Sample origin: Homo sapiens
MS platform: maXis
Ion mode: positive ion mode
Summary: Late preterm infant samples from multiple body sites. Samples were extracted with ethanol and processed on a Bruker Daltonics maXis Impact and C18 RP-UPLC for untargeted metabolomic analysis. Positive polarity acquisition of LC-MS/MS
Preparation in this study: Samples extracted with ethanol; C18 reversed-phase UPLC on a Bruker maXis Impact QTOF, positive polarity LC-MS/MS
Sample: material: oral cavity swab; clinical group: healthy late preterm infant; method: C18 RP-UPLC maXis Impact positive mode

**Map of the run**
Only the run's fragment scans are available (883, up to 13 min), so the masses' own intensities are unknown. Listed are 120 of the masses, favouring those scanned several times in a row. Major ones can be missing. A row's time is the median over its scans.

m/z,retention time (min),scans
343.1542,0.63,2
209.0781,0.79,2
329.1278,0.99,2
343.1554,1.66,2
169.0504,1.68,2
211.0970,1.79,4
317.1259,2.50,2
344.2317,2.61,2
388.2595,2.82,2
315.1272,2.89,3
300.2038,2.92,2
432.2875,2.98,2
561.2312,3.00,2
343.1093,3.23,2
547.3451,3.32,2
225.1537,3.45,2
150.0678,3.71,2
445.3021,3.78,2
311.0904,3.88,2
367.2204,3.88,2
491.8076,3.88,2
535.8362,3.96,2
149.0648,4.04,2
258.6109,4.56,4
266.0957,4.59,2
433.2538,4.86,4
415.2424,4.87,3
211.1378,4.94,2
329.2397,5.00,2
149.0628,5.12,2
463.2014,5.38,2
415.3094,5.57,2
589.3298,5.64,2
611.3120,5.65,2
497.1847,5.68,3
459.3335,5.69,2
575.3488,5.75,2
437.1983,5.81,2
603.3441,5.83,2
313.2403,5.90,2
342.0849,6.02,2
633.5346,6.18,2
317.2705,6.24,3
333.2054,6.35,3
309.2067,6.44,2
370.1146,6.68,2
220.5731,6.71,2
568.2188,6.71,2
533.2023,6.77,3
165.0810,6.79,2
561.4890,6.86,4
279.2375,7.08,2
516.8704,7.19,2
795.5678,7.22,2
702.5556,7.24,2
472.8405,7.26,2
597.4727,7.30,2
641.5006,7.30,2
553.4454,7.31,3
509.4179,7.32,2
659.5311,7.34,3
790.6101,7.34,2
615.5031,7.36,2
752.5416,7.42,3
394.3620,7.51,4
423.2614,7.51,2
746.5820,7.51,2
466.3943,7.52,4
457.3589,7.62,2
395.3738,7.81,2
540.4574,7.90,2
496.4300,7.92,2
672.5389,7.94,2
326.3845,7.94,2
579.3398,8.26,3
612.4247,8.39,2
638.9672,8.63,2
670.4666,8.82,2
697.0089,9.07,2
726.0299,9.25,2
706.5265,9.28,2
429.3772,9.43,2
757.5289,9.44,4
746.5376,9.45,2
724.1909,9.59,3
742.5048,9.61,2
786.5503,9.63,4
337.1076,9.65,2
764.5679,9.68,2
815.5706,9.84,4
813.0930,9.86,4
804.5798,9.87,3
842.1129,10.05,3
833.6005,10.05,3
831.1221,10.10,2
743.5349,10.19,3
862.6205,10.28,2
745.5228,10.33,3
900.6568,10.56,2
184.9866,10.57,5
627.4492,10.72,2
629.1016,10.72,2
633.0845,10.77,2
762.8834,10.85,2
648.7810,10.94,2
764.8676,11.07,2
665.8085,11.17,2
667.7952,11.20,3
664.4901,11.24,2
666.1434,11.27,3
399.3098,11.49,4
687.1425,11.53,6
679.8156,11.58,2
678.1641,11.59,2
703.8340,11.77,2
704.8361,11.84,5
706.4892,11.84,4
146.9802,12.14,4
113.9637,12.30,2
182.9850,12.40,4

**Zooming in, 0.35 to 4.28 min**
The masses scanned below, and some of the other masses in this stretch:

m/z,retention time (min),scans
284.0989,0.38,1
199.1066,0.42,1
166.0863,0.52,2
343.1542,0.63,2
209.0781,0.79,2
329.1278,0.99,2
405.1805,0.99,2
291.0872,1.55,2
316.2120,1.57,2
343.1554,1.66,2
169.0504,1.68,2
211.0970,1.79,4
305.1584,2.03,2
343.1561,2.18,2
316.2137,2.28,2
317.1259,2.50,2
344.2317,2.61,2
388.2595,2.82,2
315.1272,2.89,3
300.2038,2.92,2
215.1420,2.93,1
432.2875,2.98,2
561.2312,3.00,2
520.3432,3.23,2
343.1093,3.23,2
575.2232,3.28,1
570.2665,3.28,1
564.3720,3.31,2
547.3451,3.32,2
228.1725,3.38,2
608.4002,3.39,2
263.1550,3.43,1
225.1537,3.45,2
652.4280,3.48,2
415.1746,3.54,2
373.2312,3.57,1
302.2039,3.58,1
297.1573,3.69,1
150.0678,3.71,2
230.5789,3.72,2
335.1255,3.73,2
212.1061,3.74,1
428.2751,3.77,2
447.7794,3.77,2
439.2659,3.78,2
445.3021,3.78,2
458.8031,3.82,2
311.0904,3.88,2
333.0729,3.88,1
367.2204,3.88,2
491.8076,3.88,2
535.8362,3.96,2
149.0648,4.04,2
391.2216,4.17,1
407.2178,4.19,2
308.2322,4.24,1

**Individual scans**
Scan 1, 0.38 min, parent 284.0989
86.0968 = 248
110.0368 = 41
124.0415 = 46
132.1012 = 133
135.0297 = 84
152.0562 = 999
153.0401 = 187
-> Ion C10H14N5O5+, likely [M+H]+ of C10H13N5O5; structure open. Confidence 0.96. Class: Purine nucleosides.
Annotated peaks:
  m/z 124.0415 C6H6NO2+ (C4H8N4O3 lost)
  m/z 153.0401 C5H5N4O2+ (C5H9NO3 lost)
Ranked candidates for C10H13N5O5 [M+H]+:
  Guanosine, Nc1nc2c(ncn2C2OC(CO)C(O)C2O)c(=O)[nH]1 (0.42)
  something else (0.58)

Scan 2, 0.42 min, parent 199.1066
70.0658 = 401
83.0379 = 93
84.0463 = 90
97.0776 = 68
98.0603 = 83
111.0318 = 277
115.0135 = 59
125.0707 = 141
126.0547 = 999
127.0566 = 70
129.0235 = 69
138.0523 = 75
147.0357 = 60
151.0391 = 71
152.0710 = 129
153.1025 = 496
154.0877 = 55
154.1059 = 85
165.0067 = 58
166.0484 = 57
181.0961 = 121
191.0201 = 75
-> The ion is C9H15N2O3+. Confidence 0.99.
Annotated peaks:
  m/z 70.0658 C4H8N+ (C5H7NO3 lost)
  m/z 84.0463 C4H6NO+ (C5H9NO2 lost)
  m/z 97.0776 C5H9N2+ (C4H6O3 lost)
  m/z 98.0603 C5H8NO+ (C4H7NO2 lost)
  m/z 115.0135 C3H3N2O3+ (C6H12 lost)
  m/z 125.0707 C6H9N2O+ (C3H6O2 lost)
  m/z 126.0547 C6H8NO2+ (C3H7NO lost)
  m/z 152.0710 C8H10NO2+ (CH5NO lost)
  m/z 153.1025 C8H13N2O+ (CH2O2 lost)
  m/z 154.0877 C8H12NO2+ (CH3NO lost)
  m/z 181.0961 C9H13N2O2+ (H2O lost)

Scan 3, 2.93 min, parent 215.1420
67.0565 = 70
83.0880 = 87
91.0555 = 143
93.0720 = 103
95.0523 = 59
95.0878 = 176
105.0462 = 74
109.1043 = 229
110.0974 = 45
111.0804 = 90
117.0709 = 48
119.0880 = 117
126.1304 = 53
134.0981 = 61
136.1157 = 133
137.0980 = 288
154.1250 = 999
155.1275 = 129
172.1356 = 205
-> Ion C10H19N2O3+, likely [M+H]+ of C10H18N2O3; structure open. Confidence 0.92.
Annotated peaks:
  m/z 91.0555 C7H7+
  m/z 93.0720 C7H9+ (C3H10N2O3 lost)
  m/z 95.0878 C7H11+ (C3H8N2O3 lost)
  m/z 105.0462 C6H5N2+
  m/z 110.0974 C7H12N+ (C3H7NO3 lost)
  m/z 111.0804 C7H11O+ (C3H8N2O2 lost)
  m/z 117.0709 C9H9+
  m/z 134.0981 C9H12N+
  m/z 137.0980 C9H13O+ (CH6N2O2 lost)
  m/z 154.1250 C9H16NO+ (CH3NO2 lost)
  m/z 172.1356 C9H18NO2+ (HNCO lost)
Ranked candidates for C10H18N2O3 [M+H]+:
  Dethiobiotin, CC1NC(=O)NC1CCCCCC(=O)O (0.38)
  2-[1-[(carbamoylamino)methyl]cyclohexyl]acetic acid, NC(=O)NCC1(CC(=O)O)CCCCC1 (0.04)
  something else (0.58)

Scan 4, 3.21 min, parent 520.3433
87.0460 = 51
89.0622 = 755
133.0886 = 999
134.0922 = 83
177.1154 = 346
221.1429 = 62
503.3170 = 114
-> Losses from the precursor: NH3 to 503.3170. Small ions: 87.0460 C4H7O2+.

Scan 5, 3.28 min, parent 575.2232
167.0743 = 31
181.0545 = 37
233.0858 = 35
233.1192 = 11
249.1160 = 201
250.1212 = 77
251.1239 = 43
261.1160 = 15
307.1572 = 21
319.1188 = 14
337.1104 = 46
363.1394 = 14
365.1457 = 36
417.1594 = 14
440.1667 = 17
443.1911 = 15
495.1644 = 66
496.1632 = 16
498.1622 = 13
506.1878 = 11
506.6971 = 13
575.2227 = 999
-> Ion C31H36NaO9+, likely [M+Na]+ of C31H36O9; structure open. This scan alone may not settle the call. Confidence 0.73.
Annotated peaks:
  m/z 233.1192 C14H17O3+
  m/z 249.1160 C14H17O4+
  m/z 251.1239 C12H20NaO4+
  m/z 261.1160 C15H17O4+
  m/z 307.1572 C17H23O5+
  m/z 337.1104 C20H17O5+
  m/z 417.1594 C22H25O8+ (C9H11NaO lost)
  m/z 443.1911 C28H27O5+
  m/z 575.2227 C31H36NaO9+ (precursor)

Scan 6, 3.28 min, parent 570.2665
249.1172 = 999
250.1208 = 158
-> Elutes with scan 5, and the two masses fit one molecule, C31H36O9, as [M+Na]+ there and [M+NH4]+ here. So this ion is probably C31H40NO9+.

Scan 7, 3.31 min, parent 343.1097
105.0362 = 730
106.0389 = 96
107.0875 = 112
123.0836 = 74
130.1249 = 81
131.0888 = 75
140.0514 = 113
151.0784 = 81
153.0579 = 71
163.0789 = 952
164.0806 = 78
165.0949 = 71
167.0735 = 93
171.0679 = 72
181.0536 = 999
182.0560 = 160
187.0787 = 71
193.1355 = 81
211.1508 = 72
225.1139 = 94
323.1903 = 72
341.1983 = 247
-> Small ions: 130.1249 C7H16NO+, 107.0875 C8H11+.

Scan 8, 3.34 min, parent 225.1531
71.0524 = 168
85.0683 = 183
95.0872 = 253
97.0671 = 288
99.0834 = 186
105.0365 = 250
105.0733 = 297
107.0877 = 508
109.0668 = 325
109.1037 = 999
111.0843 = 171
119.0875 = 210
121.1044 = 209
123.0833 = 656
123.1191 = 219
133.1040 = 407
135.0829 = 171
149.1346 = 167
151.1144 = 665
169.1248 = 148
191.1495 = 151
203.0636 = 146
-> Small ions: 169.1248 C10H17O2+, 149.1346 C11H17+, 123.1191 C9H15+, 109.0668 C7H9O+, 107.0877 C8H11+, 97.0671 C6H9O+.

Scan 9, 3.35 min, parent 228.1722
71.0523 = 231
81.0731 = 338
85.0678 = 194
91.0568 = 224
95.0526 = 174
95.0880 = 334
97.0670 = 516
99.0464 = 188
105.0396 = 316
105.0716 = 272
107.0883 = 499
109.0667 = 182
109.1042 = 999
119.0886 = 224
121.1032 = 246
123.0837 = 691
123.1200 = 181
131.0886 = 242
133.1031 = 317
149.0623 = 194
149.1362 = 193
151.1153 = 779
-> Small ions: 121.1032 C9H13+, 97.0670 C6H9O+.

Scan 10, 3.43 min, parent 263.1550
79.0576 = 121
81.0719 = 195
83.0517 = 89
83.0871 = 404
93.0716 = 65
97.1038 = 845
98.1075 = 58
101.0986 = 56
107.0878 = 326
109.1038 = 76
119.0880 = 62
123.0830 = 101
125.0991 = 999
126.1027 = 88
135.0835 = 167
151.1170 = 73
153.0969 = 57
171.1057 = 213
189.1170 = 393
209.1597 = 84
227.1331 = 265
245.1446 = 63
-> Losses from the precursor: 2 H2O to 227.1331. Small ions: 107.0878 C8H11+, 93.0716 C7H9+, 83.0871 C6H11+, 81.0719 C6H9+.

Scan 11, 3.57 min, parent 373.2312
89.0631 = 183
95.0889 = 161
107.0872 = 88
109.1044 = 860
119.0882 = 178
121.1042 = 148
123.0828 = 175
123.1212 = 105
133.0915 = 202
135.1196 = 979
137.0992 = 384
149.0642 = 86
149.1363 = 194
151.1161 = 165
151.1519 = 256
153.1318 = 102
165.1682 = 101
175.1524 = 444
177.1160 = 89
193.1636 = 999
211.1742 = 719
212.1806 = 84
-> Small ions: 123.0828 C8H11O+, 107.0872 C8H11+.

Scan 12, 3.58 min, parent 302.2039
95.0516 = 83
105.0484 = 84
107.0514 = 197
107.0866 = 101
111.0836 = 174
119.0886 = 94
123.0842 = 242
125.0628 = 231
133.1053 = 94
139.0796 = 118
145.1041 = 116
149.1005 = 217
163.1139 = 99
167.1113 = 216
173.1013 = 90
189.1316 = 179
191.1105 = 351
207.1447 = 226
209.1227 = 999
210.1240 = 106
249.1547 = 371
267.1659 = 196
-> Losses from the precursor: H2O + NH3 to 267.1659. Small ions: 107.0866 C8H11+.

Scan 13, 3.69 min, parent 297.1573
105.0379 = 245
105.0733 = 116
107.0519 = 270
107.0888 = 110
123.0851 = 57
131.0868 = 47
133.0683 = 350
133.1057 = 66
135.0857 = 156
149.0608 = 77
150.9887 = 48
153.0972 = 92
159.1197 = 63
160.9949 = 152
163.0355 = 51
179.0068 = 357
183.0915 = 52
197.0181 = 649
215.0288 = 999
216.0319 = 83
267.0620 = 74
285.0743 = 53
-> Ion formula probably C18H21N2O2+. This scan alone may not settle the call. Some main peaks are unassigned, so the spectrum may be mixed.

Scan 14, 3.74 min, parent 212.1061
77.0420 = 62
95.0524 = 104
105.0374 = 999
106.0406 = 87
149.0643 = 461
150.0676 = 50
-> Formula candidates: C6H18N3O3S+, score 0.43.

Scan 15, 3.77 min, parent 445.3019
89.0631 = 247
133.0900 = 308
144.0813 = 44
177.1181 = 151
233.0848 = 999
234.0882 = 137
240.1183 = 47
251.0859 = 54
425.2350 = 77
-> Ion formula probably C21H41N4O6+. This scan alone may not settle the call.

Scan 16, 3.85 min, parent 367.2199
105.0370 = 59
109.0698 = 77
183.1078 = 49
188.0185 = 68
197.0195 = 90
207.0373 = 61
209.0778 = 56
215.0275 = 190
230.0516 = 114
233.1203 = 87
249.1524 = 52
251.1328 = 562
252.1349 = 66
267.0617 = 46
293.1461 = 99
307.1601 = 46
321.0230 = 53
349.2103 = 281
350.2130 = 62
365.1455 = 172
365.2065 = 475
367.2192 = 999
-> Losses from the precursor: H2O to 349.2103.

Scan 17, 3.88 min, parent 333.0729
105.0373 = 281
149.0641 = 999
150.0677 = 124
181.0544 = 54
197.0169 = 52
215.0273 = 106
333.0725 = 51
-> Formula candidates: C16H17N2O2S2+, score 0.53. The first would be C16H16N2O2S2 as [M+H]+. Assuming C16H17N2O2S2+: assigned product ions: 215.0273 C11H7N2OS+, 105.0373 C4H9OS+.

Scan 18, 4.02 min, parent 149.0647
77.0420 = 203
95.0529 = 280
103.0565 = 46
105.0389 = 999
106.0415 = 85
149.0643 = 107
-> Formula candidates: C6H13O2S+, score 0.29.

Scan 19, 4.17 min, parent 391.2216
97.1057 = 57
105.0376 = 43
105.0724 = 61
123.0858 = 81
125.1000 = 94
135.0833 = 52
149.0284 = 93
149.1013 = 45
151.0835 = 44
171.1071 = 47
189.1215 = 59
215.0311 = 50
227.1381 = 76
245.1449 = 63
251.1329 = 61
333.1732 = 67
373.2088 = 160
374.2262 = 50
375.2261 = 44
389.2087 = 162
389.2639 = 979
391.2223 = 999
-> Ion formula probably C19H32N2NaO5+. This ion alone may not settle the call.

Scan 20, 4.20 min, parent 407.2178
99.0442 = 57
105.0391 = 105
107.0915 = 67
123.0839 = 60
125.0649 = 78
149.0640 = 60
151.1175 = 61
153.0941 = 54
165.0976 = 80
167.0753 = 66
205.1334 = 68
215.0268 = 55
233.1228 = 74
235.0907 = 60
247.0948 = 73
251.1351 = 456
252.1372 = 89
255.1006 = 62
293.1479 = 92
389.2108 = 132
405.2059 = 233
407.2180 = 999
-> Losses from the precursor: H2O to 389.2108.

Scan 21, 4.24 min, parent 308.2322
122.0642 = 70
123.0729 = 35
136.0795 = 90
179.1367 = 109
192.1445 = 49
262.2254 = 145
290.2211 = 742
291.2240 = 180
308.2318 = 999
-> Losses from the precursor: H2O to 290.2211, CH2O2 to 262.2254. Formula candidates: C17H30N3O2+, score 0.52. The first would be C17H29N3O2 as [M+H]+.

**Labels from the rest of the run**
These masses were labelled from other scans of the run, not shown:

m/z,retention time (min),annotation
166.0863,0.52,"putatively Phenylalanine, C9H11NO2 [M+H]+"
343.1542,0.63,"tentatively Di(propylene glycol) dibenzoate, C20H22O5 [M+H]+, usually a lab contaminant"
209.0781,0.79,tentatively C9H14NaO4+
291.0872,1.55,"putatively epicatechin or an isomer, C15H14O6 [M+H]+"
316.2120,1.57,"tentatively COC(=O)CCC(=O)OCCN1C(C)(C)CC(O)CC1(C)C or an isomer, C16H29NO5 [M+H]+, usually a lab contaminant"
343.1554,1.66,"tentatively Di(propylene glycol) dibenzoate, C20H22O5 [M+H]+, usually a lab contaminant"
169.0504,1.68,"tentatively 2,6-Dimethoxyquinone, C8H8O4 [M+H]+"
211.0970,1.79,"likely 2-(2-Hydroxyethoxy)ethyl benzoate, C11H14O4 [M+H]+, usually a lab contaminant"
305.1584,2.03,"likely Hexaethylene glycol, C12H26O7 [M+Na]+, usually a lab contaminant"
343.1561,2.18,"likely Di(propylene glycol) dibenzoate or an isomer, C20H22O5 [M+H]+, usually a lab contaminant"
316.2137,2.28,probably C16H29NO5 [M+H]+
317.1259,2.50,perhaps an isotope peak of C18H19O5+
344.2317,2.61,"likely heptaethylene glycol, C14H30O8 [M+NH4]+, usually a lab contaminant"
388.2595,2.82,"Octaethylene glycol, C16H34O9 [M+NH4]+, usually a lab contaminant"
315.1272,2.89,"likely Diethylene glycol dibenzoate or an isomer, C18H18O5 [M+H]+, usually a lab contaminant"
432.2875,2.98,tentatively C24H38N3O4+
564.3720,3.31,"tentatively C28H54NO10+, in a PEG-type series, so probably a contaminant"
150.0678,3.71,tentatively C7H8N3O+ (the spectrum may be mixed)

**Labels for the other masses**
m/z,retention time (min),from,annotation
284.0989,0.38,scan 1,probably C10H13N5O5 [M+H]+
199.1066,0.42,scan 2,C9H15N2O3+
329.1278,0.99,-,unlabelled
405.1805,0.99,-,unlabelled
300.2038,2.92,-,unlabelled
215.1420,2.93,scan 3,probably C10H18N2O3 [M+H]+
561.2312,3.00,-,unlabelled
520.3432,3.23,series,"likely a PEG-type polymer or detergent, in a series with steps of C2H4O"
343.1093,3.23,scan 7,unlabelled
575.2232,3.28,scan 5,probably C31H36O9 [M+Na]+
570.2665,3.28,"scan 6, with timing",probably [M+NH4]+ of the molecule that gives 575.2232 (C31H36O9)
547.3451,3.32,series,"likely a PEG-type polymer or detergent, in a series with steps of C2H4O"
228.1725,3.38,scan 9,unlabelled
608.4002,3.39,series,"likely a PEG-type polymer or detergent, in a series with steps of C2H4O"
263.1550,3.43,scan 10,unlabelled
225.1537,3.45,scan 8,unlabelled
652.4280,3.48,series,"likely a PEG-type polymer or detergent, in a series with steps of C2H4O"
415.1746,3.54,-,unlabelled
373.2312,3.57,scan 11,unlabelled
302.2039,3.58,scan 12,unlabelled
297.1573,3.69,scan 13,tentatively C18H21N2O2+ (the spectrum may be mixed)
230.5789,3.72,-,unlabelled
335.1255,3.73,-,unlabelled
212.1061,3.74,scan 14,unlabelled
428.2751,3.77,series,"likely a PEG-type polymer or detergent, in a series with steps of C2H4O"
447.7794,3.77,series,"likely a PEG-type polymer or detergent, in a series with steps of C2H4O"
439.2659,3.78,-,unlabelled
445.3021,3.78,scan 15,tentatively C21H41N4O6+
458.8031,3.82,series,"likely a PEG-type polymer or detergent, in a series with steps of C2H4O"
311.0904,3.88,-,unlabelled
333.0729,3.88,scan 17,unlabelled
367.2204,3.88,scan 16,unlabelled
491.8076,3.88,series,"likely a PEG-type polymer or detergent, in a series with steps of C2H4O"
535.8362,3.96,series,"likely a PEG-type polymer or detergent, in a series with steps of C2H4O"
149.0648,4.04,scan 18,unlabelled
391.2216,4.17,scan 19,tentatively C19H32N2NaO5+
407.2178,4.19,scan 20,unlabelled
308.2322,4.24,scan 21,unlabelled

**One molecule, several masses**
- At 3.28 min, 2 masses probably come from one molecule, C31H36O9: 575.2232 [M+Na]+ and 570.2665 [M+NH4]+.